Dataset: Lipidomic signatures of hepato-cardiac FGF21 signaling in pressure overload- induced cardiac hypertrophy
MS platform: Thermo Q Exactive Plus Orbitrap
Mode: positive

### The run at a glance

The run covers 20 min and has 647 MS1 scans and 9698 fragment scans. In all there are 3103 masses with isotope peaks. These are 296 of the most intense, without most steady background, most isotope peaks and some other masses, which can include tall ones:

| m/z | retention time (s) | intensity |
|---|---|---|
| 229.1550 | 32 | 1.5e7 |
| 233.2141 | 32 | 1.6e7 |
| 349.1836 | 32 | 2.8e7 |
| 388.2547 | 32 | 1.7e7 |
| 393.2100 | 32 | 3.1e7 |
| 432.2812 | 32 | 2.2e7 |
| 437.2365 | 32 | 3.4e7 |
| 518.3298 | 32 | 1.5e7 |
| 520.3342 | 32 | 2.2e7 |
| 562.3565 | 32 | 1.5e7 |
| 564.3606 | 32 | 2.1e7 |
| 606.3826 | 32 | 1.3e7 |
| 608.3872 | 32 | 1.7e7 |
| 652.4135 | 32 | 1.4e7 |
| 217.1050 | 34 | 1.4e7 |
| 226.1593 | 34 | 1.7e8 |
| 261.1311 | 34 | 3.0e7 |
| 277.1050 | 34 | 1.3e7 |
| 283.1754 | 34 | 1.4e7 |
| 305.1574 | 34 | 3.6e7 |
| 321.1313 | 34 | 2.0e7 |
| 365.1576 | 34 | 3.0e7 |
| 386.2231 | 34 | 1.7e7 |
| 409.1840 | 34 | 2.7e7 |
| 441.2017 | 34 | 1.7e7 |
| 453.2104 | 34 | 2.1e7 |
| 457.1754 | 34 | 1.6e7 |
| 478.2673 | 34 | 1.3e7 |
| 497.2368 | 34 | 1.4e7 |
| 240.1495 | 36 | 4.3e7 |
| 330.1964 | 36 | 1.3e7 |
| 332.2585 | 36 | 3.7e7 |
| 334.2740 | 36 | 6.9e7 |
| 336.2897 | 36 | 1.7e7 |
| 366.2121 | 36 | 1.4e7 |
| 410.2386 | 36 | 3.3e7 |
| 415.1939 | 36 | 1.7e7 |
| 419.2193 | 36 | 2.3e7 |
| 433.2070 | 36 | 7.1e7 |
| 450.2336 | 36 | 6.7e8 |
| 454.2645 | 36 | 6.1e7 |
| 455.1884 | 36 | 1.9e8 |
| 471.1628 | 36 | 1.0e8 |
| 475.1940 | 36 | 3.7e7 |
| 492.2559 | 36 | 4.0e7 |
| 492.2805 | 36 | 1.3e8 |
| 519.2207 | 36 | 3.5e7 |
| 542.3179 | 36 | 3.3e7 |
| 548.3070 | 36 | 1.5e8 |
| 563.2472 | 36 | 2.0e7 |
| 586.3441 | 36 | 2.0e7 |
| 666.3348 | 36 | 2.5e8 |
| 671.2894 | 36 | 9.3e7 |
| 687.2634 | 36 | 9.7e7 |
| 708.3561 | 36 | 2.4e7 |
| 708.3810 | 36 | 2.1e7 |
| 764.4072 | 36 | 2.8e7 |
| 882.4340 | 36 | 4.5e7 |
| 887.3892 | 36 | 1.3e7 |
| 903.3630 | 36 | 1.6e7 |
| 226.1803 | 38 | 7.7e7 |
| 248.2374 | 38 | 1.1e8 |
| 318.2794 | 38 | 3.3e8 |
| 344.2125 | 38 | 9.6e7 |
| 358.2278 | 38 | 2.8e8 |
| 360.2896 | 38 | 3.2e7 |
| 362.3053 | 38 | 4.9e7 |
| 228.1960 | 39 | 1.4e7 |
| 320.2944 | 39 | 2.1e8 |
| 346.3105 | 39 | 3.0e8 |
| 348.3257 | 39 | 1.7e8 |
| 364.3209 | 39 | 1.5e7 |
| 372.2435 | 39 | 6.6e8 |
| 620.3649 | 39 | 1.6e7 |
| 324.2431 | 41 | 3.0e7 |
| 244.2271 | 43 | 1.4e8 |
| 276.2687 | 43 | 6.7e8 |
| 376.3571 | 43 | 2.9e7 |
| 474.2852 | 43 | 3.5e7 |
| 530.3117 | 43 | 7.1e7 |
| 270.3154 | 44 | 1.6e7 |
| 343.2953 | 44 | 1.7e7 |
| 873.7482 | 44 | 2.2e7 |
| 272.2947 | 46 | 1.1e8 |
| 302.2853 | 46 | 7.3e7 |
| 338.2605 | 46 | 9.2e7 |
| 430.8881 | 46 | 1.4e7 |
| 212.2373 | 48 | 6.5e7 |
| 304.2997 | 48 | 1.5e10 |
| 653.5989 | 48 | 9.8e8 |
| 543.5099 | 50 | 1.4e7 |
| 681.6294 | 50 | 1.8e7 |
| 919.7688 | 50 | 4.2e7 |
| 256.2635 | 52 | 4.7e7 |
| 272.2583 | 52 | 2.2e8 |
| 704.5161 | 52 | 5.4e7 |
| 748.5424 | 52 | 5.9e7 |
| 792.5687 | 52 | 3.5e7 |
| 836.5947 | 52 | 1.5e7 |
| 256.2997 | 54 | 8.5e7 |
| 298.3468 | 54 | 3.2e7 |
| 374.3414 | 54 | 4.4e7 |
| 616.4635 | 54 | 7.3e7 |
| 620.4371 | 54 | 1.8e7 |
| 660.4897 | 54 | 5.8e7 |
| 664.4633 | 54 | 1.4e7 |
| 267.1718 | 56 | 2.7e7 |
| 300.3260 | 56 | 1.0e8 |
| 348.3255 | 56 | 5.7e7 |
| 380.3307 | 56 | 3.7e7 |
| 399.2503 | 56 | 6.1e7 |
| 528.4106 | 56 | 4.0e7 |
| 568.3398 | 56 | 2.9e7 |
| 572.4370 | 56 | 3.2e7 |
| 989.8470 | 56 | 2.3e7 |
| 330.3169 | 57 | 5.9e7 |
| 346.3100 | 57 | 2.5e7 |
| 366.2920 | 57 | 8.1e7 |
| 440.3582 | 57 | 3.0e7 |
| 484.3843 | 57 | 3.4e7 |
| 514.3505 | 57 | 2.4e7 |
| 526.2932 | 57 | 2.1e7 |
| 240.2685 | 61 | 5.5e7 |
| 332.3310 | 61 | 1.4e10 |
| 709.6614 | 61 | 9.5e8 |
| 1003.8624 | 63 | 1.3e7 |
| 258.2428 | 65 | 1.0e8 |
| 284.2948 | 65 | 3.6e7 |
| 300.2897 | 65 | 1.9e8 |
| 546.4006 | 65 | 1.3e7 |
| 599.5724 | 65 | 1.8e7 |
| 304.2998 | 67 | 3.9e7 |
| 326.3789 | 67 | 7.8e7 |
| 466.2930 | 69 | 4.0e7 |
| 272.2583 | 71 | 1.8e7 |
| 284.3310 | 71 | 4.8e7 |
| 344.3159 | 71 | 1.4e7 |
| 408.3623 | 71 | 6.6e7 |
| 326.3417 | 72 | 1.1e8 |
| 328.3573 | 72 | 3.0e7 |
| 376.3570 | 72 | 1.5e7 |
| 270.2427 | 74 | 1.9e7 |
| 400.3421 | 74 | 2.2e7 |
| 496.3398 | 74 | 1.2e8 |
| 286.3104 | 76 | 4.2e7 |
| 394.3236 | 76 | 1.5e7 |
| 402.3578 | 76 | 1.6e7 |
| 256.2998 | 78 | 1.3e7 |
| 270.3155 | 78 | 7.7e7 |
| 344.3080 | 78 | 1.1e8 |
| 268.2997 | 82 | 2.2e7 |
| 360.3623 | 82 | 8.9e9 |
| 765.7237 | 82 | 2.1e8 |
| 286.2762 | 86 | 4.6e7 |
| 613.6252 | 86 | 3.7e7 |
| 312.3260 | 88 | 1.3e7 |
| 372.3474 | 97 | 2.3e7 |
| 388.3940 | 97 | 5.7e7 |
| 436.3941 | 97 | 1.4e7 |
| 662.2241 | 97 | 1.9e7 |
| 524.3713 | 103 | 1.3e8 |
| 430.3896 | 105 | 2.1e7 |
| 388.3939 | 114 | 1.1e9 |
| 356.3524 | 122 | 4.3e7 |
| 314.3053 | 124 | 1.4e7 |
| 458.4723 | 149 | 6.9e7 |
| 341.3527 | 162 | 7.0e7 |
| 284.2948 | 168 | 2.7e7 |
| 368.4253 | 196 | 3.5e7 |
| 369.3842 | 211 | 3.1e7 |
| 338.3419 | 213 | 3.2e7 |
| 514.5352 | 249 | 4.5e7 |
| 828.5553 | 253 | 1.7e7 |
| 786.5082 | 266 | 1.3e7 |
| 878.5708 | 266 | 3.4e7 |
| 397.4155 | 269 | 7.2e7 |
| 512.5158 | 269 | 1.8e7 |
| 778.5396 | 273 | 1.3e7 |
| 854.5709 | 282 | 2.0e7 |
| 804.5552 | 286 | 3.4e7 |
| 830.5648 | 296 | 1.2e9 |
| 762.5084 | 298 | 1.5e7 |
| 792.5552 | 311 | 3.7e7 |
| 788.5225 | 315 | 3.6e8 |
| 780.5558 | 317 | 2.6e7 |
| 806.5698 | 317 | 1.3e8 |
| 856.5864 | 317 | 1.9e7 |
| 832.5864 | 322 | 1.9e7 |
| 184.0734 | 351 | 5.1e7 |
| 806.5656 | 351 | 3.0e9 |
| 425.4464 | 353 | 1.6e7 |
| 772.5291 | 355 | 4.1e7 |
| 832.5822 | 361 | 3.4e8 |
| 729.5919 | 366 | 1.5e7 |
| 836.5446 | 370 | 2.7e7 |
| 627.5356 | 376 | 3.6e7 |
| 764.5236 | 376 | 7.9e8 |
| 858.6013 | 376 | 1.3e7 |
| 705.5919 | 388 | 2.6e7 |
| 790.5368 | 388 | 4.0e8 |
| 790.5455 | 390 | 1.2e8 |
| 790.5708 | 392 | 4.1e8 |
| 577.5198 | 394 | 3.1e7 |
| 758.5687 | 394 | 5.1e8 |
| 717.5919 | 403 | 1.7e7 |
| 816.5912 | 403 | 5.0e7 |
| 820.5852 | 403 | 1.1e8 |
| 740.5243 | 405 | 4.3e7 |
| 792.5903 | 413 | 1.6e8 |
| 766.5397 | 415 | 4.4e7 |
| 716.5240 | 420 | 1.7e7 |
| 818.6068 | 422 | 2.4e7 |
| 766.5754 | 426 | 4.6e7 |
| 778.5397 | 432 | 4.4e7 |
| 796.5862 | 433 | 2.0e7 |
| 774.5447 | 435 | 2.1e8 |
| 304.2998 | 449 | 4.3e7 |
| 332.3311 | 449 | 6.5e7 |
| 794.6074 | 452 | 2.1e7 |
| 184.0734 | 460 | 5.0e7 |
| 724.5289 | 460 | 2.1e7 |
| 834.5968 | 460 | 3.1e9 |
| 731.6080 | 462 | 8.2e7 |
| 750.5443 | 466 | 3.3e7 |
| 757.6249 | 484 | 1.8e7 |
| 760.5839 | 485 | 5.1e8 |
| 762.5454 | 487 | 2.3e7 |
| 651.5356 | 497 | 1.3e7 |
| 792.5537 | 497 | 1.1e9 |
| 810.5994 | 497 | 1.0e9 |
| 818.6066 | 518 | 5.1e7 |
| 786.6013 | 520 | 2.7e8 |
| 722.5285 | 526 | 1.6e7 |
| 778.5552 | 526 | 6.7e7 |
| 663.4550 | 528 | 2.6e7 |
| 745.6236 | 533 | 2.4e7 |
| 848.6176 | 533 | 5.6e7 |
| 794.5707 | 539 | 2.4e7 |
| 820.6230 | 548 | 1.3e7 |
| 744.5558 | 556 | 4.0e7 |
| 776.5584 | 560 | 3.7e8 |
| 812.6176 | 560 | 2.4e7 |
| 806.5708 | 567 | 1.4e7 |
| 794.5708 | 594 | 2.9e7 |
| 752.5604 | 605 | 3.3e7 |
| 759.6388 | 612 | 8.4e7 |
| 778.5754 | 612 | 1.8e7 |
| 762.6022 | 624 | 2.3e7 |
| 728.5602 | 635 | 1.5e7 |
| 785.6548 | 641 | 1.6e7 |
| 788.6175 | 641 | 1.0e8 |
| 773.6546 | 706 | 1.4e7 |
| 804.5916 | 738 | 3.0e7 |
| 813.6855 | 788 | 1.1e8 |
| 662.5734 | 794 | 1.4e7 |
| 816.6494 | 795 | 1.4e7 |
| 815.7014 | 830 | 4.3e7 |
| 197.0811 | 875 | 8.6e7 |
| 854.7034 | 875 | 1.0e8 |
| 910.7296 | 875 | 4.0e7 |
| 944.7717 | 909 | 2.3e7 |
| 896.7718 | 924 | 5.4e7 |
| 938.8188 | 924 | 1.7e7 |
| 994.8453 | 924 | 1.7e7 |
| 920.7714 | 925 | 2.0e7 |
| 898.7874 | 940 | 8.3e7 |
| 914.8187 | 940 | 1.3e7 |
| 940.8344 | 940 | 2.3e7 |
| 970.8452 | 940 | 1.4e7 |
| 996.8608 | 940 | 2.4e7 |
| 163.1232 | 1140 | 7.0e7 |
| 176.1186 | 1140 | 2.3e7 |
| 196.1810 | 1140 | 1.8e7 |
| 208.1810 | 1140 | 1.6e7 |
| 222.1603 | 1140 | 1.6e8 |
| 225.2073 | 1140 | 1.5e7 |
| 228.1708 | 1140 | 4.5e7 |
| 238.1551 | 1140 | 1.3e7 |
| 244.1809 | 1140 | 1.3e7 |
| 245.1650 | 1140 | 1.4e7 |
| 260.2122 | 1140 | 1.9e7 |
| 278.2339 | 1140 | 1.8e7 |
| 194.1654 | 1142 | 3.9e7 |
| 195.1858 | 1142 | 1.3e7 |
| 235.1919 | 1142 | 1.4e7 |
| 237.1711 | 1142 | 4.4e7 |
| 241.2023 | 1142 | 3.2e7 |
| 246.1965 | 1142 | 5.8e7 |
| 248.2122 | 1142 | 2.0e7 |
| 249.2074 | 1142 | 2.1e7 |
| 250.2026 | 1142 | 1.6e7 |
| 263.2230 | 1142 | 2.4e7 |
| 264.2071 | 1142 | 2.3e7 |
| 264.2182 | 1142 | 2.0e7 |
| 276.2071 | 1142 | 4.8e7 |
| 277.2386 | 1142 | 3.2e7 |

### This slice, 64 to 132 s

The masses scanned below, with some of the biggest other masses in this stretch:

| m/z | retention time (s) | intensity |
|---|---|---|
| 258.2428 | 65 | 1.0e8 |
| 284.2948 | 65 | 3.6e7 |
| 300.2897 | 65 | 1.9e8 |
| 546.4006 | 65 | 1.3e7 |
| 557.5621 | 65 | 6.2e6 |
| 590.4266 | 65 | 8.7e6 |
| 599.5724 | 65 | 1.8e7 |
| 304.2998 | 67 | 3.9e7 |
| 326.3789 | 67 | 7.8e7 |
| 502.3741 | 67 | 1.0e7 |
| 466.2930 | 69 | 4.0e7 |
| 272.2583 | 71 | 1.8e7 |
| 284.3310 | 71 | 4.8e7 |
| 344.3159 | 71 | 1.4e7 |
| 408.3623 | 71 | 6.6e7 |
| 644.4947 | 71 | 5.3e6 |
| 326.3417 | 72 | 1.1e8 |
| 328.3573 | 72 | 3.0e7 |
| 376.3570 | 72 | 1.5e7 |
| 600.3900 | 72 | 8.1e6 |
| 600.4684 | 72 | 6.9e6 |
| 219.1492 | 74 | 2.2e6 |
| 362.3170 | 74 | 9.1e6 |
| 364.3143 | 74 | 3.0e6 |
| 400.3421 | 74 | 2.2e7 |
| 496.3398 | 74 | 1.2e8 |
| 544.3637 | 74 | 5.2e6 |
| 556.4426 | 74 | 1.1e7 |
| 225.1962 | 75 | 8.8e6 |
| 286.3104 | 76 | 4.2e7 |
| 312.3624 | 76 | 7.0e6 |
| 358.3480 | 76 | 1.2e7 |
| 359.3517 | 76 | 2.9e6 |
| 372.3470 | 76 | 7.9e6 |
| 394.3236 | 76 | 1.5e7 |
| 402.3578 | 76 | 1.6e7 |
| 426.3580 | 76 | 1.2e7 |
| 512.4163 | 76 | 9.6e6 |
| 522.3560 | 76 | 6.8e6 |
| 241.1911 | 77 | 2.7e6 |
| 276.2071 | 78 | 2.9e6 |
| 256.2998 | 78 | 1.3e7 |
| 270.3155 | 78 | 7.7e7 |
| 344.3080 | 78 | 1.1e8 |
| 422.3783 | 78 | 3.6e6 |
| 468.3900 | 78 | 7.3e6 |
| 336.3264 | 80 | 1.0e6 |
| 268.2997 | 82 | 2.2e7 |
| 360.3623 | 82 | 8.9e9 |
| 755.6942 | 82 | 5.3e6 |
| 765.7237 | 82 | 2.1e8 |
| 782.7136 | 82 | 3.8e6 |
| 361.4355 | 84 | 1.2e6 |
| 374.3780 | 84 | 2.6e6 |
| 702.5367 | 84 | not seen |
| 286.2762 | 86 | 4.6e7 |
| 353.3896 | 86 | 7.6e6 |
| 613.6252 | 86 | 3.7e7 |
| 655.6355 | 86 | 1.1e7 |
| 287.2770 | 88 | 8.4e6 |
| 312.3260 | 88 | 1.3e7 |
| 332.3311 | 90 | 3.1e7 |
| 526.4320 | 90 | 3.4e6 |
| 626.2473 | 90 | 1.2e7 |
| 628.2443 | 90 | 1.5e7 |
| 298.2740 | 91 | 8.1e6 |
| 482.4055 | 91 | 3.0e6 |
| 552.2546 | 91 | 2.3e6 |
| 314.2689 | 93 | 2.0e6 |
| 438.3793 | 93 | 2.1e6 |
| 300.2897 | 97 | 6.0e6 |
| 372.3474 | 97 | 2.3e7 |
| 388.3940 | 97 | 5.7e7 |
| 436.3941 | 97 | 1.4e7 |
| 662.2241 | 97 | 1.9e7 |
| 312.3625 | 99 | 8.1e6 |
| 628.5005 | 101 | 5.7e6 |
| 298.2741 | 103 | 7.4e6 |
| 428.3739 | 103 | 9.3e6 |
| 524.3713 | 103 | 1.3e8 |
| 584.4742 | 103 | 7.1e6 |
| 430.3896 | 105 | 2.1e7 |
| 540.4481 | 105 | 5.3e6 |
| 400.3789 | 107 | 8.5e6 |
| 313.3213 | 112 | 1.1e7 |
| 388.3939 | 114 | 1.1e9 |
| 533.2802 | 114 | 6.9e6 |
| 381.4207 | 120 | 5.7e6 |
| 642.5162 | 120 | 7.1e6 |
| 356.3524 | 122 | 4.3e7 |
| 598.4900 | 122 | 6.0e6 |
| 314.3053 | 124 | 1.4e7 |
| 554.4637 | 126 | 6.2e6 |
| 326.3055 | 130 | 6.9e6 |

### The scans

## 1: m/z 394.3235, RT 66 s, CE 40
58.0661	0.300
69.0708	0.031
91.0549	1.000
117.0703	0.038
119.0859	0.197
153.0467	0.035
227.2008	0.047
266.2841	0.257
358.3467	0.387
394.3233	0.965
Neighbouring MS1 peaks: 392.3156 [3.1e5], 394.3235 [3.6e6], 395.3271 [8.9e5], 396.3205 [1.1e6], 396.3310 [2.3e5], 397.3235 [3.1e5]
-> Best ion formula, uncertain: C25H45ClN+. Estimated probability 0.60. Class: Benzene and substituted derivatives.
Fragment ions:
- 394.3233: C25H45ClN+ precursor
- 119.0859: C9H11+
- 91.0549: C7H7+
- 58.0661: C3H8N+

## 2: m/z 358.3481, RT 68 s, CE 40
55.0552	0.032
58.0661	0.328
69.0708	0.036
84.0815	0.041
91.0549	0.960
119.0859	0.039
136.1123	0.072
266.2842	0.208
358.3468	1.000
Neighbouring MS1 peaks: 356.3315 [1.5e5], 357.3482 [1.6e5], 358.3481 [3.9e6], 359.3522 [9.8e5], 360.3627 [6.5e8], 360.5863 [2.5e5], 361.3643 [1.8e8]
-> Composition C25H44N+; not identified further. Estimated probability 1.00. Class: Benzene and substituted derivatives.
Fragment ions:
- 358.3468: C25H44N+ precursor
- 266.2842: C18H36N+
- 136.1123: C9H14N+
- 119.0859: C9H11+
- 91.0549: C7H7+
- 84.0815: C5H10N+
- 58.0661: C3H8N+

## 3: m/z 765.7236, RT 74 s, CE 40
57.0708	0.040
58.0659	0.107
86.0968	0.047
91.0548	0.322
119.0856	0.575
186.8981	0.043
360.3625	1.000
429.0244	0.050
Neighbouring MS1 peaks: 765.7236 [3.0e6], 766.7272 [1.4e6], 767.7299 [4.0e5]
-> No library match. No formula scored well. Low-mass fragments fit 119.0856 C9H11+, 91.0548 C7H7+, 58.0659 C3H8N+.

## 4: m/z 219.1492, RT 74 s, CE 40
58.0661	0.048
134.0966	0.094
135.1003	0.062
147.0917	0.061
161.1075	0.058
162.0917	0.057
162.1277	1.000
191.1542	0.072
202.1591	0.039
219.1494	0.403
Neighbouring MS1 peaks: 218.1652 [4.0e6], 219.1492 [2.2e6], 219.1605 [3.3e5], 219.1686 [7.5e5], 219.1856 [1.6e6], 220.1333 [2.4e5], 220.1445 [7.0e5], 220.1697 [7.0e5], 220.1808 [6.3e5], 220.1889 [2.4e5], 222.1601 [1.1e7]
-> Likely formula C13H18N2O ([M+H]+, ion C13H19N2O+). Estimated probability 0.83. The spectrum may be mixed.
Fragment ions:
- 219.1494: C13H19N2O+ precursor
- 162.1277: C11H16N+
- 162.0917: C10H12NO+
- 161.1075: C10H13N2+
- 147.0917: C9H11N2+
- 58.0661: C3H8N+

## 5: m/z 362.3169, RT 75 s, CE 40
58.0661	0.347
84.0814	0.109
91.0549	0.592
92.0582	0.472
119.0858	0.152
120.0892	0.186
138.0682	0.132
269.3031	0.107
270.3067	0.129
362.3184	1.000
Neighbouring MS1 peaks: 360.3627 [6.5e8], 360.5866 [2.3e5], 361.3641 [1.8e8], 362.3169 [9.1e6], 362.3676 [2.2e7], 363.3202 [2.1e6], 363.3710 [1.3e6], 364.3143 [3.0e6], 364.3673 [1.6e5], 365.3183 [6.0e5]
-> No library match. No formula scored well. Low-mass fragments fit 119.0858 C9H11+, 91.0549 C7H7+, 84.0814 C5H10N+, 58.0661 C3H8N+. The spectrum may be mixed.

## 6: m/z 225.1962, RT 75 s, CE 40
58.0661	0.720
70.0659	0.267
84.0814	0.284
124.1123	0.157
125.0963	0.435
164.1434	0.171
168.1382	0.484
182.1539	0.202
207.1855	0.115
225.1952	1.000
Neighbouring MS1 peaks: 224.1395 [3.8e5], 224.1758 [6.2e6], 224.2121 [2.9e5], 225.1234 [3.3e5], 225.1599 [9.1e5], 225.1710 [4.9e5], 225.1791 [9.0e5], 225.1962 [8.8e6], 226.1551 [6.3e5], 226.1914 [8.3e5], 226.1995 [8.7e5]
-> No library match. No formula scored well. Precursor loses H2O to 207.1855. Low-mass fragments fit 164.1434 C11H18N+, 124.1123 C8H14N+, 84.0814 C5H10N+, 70.0659 C4H8N+, 58.0661 C3H8N+.

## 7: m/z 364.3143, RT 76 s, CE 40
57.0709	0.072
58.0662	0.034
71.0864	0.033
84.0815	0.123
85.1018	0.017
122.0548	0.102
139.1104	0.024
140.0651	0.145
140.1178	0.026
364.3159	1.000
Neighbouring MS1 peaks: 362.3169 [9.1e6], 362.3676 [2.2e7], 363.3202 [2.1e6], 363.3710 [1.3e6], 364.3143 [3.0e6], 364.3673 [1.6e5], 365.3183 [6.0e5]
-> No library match. No formula scored well. Low-mass fragments fit 85.1018 C6H13+, 84.0815 C5H10N+, 71.0864 C5H11+, 58.0662 C3H8N+, 57.0709 C4H9+.

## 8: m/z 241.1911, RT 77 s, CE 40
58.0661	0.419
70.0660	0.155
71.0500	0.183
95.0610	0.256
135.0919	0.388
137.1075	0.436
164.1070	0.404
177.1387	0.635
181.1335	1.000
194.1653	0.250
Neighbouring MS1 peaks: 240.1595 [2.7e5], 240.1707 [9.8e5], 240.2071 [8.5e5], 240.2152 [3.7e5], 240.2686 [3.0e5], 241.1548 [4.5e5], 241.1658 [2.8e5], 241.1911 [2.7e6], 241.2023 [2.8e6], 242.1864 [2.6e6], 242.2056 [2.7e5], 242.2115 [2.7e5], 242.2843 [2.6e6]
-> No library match. No formula scored well. Low-mass fragments fit 137.1075 C8H13N2+, 95.0610 C5H7N2+, 71.0500 C4H7O+, 70.0660 C4H8N+, 58.0661 C3H8N+. The spectrum may be mixed.

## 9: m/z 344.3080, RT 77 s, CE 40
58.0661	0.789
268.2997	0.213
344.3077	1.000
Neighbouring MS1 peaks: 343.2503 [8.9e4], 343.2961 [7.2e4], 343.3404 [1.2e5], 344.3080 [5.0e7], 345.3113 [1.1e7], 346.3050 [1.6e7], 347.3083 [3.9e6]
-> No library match. Candidate ion formulas, none certain: C21H43ClN+, score 0.21. Low-mass fragments fit 58.0661 C3H8N+.

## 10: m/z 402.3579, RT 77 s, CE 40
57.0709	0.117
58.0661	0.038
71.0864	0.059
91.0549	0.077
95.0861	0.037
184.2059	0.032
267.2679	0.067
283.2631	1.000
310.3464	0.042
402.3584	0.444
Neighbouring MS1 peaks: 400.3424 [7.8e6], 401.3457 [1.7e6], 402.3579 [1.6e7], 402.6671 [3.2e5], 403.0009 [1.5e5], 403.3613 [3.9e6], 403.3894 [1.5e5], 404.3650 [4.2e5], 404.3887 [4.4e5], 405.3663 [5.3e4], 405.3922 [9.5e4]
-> Composition C23H48NO4+; not identified further.

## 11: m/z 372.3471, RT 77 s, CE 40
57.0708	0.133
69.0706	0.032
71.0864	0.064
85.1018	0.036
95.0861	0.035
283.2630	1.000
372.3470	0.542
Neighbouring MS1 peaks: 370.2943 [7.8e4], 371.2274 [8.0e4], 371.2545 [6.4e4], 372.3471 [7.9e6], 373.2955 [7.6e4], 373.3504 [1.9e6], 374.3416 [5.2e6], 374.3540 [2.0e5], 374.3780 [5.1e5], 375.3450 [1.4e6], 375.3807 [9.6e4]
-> Composition C22H46NO3+; not identified further.

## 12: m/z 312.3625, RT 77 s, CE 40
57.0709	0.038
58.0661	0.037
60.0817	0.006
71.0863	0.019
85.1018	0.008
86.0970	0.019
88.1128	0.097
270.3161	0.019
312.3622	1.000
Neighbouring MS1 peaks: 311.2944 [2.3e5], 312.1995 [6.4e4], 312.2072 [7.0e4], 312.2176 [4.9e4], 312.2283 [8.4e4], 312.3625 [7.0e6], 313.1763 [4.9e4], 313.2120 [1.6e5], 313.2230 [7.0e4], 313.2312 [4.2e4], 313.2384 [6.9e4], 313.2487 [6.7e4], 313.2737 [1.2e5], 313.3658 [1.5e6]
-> Composition C21H46N+; not identified further. Estimated probability 0.99. Class: Organonitrogen compounds.
Fragment ions:
- 312.3622: C21H46N+ precursor
- 270.3161: C18H40N+
- 88.1128: C5H14N+
- 86.0970: C5H12N+
- 85.1018: C6H13+
- 71.0863: C5H11+
- 60.0817: C3H10N+
- 58.0661: C3H8N+
- 57.0709: C4H9+

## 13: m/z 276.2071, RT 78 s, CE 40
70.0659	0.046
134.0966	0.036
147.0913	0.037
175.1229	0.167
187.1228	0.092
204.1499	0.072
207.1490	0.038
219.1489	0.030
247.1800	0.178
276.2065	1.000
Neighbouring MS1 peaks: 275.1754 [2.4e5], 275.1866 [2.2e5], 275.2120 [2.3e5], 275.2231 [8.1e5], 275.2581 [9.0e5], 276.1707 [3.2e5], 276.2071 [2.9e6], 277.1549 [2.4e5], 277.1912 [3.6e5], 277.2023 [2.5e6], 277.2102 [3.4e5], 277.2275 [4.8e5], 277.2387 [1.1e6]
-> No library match. No formula scored well. Low-mass fragments fit 70.0659 C4H8N+.

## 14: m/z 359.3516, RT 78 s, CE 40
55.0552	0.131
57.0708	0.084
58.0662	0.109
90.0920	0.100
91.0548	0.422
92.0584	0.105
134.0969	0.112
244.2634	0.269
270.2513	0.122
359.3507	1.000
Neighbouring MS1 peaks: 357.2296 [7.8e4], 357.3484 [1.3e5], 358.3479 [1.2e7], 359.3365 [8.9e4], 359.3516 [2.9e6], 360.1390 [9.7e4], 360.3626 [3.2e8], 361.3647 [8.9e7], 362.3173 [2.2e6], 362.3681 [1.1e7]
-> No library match. No formula scored well. Low-mass fragments fit 91.0548 C7H7+, 90.0920 C4H12NO+, 58.0662 C3H8N+, 57.0708 C4H9+, 55.0552 C4H7+.

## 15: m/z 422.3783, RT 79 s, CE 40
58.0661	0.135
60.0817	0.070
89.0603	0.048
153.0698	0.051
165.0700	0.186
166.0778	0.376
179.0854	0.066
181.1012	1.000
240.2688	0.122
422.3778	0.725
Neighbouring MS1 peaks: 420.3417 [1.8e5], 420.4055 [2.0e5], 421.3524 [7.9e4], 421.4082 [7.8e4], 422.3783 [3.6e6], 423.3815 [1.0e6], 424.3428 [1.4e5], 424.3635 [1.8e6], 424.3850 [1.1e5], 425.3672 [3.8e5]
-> Best ion formula, uncertain: C30H48N+. Estimated probability 0.61.
Candidates for C30H47N [M+H]+, with the chance of each:
- N-(2,2-diphenylethyl)hexadecan-1-amine, CCCCCCCCCCCCCCCCNCC(c1ccccc1)c1ccccc1 0.16
- other 0.84
Fragment ions:
- 422.3778: C30H48N+ precursor
- 240.2688: C16H34N+
- 181.1012: C14H13+
- 166.0778: C13H10+•
- 165.0700: C13H9+
- 153.0698: C12H9+
- 60.0817: C3H10N+
- 58.0661: C3H8N+

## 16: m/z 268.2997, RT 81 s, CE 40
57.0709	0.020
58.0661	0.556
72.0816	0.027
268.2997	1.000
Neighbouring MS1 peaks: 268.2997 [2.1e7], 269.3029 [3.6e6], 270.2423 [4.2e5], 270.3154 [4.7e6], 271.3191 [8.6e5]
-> Composition C18H38N+; not identified further. Estimated probability 0.97.
Fragment ions:
- 268.2997: C18H38N+ precursor
- 72.0816: C4H10N+
- 58.0661: C3H8N+

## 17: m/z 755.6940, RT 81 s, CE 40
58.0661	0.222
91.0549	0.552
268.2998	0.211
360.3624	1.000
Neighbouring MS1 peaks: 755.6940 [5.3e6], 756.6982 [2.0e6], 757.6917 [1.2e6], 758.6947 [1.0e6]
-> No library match. No formula scored well. Low-mass fragments fit 91.0549 C7H7+, 58.0661 C3H8N+.

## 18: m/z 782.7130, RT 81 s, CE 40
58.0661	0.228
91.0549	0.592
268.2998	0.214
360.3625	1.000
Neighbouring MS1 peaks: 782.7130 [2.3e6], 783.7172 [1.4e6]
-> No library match. No formula scored well. Low-mass fragments fit 91.0549 C7H7+, 58.0661 C3H8N+.

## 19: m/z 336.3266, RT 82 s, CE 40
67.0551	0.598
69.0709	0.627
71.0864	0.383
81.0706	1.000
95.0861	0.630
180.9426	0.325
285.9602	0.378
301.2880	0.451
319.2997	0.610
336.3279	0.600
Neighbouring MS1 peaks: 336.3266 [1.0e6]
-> Composition C22H42NO+; not identified further. Estimated probability 0.94.
Fragment ions:
- 336.3279: C22H42NO+ precursor
- 319.2997: C22H39O+
- 95.0861: C7H11+
- 81.0706: C6H9+
- 71.0864: C5H11+
- 69.0709: C5H9+
- 67.0551: C5H7+

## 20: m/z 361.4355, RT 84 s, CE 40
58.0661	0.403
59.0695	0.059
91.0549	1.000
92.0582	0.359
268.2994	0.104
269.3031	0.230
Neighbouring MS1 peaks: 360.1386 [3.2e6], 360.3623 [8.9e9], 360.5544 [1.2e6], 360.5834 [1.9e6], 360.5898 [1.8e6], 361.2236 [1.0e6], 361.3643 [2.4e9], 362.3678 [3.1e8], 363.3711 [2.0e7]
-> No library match. No formula scored well. Low-mass fragments fit 91.0549 C7H7+, 58.0661 C3H8N+. The spectrum may be mixed.

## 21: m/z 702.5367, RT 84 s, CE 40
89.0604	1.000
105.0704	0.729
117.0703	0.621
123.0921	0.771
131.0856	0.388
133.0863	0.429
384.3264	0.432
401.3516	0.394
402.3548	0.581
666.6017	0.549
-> Best ion formula, uncertain: C35H76NO12+. Estimated probability 0.58.
Fragment ions:
- 384.3264: C26H42NO+
- 133.0863: C6H13O3+
- 131.0856: C10H11+
- 117.0703: C9H9+
- 105.0704: C8H9+
- 89.0604: C4H9O2+

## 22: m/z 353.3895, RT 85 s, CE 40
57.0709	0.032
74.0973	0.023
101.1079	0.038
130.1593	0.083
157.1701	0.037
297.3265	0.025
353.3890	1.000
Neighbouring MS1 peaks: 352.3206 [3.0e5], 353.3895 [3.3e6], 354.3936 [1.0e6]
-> Best ion formula, uncertain: C23H49N2+. Estimated probability 0.64.
Fragment ions:
- 353.3890: C23H49N2+ precursor
- 297.3265: C19H41N2+
- 157.1701: C9H21N2+
- 130.1593: C8H20N+
- 101.1079: C5H13N2+
- 74.0973: C4H12N+
- 57.0709: C4H9+

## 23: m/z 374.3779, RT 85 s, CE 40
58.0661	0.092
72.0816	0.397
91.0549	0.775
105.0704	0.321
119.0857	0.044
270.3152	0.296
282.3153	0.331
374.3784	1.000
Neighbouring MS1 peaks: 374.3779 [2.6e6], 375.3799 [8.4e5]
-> Composition C26H48N+; not identified further. Estimated probability 0.96. Class: Benzene and substituted derivatives.
Fragment ions:
- 374.3784: C26H48N+ precursor
- 119.0857: C9H11+
- 105.0704: C8H9+
- 91.0549: C7H7+
- 72.0816: C4H10N+
- 58.0661: C3H8N+

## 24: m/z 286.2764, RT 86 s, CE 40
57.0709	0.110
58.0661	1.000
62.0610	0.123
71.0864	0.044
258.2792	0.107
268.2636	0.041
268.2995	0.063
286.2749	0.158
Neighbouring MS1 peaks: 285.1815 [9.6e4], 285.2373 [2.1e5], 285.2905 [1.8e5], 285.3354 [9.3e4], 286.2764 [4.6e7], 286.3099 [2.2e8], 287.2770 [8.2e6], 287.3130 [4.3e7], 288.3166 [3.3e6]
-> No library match. No formula scored well. Low-mass fragments fit 62.0610 C2H8NO+, 58.0661 C3H8N+, 57.0709 C4H9+. The spectrum may be mixed.

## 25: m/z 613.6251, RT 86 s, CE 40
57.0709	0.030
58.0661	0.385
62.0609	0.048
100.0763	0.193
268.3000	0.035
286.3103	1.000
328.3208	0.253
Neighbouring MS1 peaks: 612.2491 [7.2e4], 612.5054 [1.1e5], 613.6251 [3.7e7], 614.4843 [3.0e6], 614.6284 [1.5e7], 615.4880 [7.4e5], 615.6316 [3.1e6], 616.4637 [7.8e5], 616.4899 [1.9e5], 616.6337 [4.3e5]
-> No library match. No formula scored well. Low-mass fragments fit 100.0763 C5H10NO+, 58.0661 C3H8N+.

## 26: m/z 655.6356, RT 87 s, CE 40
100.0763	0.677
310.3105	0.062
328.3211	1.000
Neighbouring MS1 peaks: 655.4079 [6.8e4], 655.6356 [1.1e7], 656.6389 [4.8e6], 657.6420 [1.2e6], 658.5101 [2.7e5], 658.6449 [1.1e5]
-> Best ion formula, uncertain: C40H83N2O4+. Estimated probability 0.74.
Fragment ions:
- 328.3211: C20H42NO2+
- 310.3105: C20H40NO+
- 100.0763: C5H10NO+

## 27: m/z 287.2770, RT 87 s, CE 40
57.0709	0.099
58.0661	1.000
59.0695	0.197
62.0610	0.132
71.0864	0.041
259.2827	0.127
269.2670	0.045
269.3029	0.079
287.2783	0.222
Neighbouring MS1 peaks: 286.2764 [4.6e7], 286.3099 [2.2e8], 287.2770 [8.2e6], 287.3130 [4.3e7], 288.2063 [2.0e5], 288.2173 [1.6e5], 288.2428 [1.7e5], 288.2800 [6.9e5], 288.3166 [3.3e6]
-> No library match. No formula scored well. Low-mass fragments fit 62.0610 C2H8NO+, 58.0661 C3H8N+, 57.0709 C4H9+. The spectrum may be mixed.

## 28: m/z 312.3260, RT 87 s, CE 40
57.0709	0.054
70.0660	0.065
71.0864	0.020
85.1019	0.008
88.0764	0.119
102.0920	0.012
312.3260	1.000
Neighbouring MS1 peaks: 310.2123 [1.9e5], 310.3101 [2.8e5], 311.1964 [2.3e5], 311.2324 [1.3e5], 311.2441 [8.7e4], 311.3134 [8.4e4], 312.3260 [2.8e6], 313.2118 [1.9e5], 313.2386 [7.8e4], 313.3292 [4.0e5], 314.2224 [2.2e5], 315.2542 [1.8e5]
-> Likely formula C20H41NO ([M+H]+, ion C20H42NO+). Estimated probability 0.93.
Fragment ions:
- 312.3260: C20H42NO+ precursor
- 102.0920: C5H12NO+
- 88.0764: C4H10NO+
- 85.1019: C6H13+
- 71.0864: C5H11+
- 70.0660: C4H8N+
- 57.0709: C4H9+

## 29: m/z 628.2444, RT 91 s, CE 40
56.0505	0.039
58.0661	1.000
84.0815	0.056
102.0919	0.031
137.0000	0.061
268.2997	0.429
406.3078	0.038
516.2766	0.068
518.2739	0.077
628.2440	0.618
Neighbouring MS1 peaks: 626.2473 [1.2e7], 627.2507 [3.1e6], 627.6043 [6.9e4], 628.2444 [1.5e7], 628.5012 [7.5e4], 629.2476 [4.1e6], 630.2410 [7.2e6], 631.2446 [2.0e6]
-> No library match. No formula scored well. Low-mass fragments fit 84.0815 C5H10N+, 58.0661 C3H8N+.

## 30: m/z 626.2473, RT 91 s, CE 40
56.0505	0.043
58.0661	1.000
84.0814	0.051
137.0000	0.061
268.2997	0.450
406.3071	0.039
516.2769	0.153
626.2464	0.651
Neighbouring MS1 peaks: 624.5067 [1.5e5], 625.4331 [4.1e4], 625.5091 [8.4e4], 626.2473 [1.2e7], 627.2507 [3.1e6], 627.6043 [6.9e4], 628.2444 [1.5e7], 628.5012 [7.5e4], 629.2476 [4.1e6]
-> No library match. No formula scored well. Low-mass fragments fit 84.0814 C5H10N+, 58.0661 C3H8N+.

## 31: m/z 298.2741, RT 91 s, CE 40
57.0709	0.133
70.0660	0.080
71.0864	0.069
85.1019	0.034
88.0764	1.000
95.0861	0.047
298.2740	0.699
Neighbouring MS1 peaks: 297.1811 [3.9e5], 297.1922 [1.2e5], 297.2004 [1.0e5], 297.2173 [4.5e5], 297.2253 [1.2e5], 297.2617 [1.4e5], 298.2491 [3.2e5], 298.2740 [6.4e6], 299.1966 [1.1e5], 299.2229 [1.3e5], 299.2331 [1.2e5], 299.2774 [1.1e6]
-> Composition C18H36NO2+; not identified further. Possibly formed in the source. Estimated probability 1.00.
Fragment ions:
- 298.2740: C18H36NO2+ precursor
- 95.0861: C7H11+
- 88.0764: C4H10NO+
- 71.0864: C5H11+
- 70.0660: C4H8N+
- 57.0709: C4H9+

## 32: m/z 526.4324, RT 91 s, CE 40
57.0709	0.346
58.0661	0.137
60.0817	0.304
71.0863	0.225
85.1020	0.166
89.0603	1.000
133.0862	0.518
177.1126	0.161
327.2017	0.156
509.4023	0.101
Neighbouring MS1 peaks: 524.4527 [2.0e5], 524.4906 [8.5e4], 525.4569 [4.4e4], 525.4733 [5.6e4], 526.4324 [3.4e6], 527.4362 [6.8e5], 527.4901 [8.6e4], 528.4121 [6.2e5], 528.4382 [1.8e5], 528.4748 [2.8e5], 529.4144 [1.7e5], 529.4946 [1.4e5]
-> Composition C27H60NO8+; not identified further. Estimated probability 1.00. Class: Organooxygen compounds.
Fragment ions:
- 327.2017: C14H31O8+
- 85.1020: C6H13+
- 71.0863: C5H11+
- 57.0709: C4H9+

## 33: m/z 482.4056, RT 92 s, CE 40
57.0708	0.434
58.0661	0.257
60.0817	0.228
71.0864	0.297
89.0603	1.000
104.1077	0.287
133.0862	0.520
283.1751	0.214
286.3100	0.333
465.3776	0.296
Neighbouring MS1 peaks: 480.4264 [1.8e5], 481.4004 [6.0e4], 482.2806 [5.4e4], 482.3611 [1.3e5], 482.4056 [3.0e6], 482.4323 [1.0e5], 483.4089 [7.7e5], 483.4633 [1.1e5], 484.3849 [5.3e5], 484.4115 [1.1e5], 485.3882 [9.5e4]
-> Composition C25H56NO7+; not identified further. Estimated probability 0.99. Class: Organooxygen compounds.
Fragment ions:
- 71.0864: C5H11+
- 57.0708: C4H9+

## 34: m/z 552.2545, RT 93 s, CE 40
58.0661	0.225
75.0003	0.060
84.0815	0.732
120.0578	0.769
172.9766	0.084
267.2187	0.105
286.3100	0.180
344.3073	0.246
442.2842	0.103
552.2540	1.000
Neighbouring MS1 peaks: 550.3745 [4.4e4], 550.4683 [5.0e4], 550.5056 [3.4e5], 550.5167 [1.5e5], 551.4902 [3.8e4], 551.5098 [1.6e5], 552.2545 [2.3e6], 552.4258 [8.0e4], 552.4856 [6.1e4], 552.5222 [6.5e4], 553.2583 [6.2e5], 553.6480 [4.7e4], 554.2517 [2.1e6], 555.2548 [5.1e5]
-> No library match. No formula scored well. Low-mass fragments fit 84.0815 C5H10N+, 58.0661 C3H8N+.

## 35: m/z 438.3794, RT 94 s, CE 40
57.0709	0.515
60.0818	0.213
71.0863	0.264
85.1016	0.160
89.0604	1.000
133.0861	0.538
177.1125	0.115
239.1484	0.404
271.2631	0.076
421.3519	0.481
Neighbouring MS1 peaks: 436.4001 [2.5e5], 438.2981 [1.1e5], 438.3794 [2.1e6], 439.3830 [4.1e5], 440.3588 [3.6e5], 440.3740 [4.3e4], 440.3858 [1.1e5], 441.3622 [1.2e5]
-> Composition C23H52NO6+; not identified further. Estimated probability 1.00. Class: Organooxygen compounds.
Fragment ions:
- 85.1016: C6H13+
- 71.0863: C5H11+
- 57.0709: C4H9+

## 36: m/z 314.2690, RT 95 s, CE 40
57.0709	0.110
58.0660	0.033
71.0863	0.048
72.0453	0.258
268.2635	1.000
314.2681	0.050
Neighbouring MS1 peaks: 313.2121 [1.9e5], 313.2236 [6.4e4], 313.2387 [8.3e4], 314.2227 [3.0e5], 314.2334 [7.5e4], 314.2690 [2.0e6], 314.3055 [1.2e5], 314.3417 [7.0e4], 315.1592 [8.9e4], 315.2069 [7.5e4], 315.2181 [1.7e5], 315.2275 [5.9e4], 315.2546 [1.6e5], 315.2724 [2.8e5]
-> Composition C18H36NO3+; not identified further. Estimated probability 0.99. Class: Carboxylic acids and derivatives.
Fragment ions:
- 314.2681: C18H36NO3+ precursor
- 268.2635: C17H34NO+
- 72.0453: C3H6NO+
- 71.0863: C5H11+
- 57.0709: C4H9+

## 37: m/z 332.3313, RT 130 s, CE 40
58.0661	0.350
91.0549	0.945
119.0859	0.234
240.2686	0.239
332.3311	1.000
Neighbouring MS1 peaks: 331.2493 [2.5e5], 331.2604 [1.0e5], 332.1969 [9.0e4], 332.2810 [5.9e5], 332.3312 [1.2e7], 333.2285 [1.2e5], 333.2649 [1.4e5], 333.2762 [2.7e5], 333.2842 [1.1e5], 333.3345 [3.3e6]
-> Best ion formula, uncertain: C23H42N+. Estimated probability 0.79.
Candidates for C23H42N [M]+, with the chance of each:
- dodecyl-[(4-ethylphenyl)methyl]-dimethylazanium, CCCCCCCCCCCC[N+](C)(C)Cc1ccc(CC)cc1 0.27
- Benzyl-dimethyl-tetradecylammonium, CCCCCCCCCCCCCC[N+](C)(C)Cc1ccccc1 0.08
- dodecyl-dimethyl-(1-phenylpropan-2-yl)azanium, CCCCCCCCCCCC[N+](C)(C)C(C)Cc1ccccc1 0.06
- other 0.59
Fragment ions:
- 332.3311: C23H42N+ precursor
- 240.2686: C16H34N+
- 119.0859: C9H11+
- 91.0549: C7H7+
- 58.0661: C3H8N+

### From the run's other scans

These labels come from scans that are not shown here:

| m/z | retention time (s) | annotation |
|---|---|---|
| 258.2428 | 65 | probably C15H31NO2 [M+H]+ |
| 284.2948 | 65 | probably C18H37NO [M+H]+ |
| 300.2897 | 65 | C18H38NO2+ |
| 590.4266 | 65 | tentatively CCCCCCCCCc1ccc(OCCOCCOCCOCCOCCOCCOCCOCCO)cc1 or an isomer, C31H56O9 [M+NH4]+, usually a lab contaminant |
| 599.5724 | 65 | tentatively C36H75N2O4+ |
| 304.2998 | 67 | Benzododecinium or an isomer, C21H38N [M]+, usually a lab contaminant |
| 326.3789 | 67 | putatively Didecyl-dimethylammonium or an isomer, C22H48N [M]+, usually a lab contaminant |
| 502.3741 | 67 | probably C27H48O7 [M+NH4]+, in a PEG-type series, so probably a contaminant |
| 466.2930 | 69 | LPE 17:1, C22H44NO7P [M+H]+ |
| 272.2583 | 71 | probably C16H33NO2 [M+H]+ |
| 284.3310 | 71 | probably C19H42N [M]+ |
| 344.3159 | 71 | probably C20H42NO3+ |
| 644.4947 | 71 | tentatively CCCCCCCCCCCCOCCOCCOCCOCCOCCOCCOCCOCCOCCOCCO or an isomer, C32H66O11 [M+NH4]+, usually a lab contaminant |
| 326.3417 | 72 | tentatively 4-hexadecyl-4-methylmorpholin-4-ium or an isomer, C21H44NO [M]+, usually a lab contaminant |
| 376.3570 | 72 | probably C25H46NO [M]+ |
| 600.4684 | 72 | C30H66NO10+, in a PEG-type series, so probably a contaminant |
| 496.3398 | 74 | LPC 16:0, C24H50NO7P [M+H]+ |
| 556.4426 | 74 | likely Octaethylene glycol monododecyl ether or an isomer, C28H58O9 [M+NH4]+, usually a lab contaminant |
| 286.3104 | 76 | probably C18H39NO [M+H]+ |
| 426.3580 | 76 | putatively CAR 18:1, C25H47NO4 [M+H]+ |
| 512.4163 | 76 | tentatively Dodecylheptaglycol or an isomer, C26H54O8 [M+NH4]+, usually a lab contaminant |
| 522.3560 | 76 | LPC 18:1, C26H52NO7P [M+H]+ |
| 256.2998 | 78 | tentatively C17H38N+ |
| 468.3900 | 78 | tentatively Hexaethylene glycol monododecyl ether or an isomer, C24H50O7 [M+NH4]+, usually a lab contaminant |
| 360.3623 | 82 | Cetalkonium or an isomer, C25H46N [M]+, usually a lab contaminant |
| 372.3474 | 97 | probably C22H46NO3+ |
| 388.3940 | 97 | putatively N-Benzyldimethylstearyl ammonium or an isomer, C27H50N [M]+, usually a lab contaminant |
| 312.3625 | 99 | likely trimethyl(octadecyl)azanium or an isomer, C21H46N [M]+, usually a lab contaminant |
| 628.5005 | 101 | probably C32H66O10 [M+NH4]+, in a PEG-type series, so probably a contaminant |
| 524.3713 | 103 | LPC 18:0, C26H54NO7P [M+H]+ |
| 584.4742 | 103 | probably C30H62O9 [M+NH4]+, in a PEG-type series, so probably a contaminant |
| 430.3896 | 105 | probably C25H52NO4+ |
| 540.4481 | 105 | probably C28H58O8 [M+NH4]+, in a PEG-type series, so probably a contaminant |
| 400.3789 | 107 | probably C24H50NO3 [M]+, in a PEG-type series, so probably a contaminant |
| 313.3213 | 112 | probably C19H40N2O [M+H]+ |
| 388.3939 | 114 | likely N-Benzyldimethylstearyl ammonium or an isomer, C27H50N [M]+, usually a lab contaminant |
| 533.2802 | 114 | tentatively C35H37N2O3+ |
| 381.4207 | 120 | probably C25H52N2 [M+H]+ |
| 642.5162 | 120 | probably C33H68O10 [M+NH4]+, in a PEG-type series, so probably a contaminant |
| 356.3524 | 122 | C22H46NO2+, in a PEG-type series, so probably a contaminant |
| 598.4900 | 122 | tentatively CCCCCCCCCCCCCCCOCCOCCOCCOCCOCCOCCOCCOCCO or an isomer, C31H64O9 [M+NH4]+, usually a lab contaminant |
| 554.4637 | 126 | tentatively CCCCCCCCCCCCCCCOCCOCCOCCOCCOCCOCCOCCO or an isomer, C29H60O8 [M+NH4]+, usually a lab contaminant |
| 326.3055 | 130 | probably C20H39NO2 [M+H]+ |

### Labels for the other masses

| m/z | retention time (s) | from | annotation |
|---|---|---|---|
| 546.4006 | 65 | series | likely an ethoxylated polymer, one of a series 44.026 Da apart in neutral mass |
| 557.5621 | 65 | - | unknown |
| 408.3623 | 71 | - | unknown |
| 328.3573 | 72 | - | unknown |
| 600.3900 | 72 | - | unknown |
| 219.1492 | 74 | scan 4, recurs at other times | probably C13H18N2O [M+H]+ (the spectrum may be mixed) (perhaps background, or a peak's tail) |
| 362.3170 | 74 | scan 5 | unknown |
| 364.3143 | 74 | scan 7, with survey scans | probably an isotope peak of 362.3170 |
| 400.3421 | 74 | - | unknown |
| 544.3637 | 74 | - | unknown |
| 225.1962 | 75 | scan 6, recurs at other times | unknown (perhaps background, or a peak's tail) |
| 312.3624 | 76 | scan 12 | C21H46N+ |
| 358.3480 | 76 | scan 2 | C25H44N+ |
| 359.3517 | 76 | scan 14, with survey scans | probably an isotope peak of 358.3480 |
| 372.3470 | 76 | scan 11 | probably C22H46NO3+ |
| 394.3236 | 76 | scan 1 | tentatively C25H45ClN+ |
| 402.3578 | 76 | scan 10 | probably C23H48NO4+ |
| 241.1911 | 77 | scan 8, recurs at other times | unknown (perhaps background, or a peak's tail) |
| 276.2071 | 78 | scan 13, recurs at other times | unknown (perhaps background, or a peak's tail) |
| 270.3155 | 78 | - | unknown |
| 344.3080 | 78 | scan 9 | unknown |
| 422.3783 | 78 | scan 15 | tentatively C30H48N+ |
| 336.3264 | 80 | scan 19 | C22H42NO+ |
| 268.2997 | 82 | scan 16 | C18H38N+, in a PEG-type series, so probably a contaminant |
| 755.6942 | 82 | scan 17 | unknown |
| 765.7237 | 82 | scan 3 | unknown |
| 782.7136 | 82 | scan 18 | unknown |
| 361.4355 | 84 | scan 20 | unknown |
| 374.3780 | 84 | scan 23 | C26H48N+ |
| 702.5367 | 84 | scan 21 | tentatively C35H76NO12+ (not in the survey scan, so doubtful) |
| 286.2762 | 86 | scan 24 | unknown |
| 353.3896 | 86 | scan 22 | tentatively C23H49N2+ |
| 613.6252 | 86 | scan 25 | unknown |
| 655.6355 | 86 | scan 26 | tentatively C40H83N2O4+ |
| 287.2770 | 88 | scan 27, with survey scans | probably an isotope peak of 286.2762 |
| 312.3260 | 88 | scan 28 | probably C20H41NO [M+H]+, in a PEG-type series, so probably a contaminant |
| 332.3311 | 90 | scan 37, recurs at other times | tentatively C23H42N+ (perhaps background, or a peak's tail) |
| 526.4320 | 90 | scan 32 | C27H60NO8+, in a PEG-type series, so probably a contaminant |
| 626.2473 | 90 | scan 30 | unknown |
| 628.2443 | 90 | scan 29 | unknown |
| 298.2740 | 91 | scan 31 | C18H36NO2+ |
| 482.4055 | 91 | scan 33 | C25H56NO7+, in a PEG-type series, so probably a contaminant |
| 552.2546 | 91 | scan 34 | unknown |
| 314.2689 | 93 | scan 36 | C18H36NO3+ |
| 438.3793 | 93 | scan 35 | C23H52NO6+, in a PEG-type series, so probably a contaminant |
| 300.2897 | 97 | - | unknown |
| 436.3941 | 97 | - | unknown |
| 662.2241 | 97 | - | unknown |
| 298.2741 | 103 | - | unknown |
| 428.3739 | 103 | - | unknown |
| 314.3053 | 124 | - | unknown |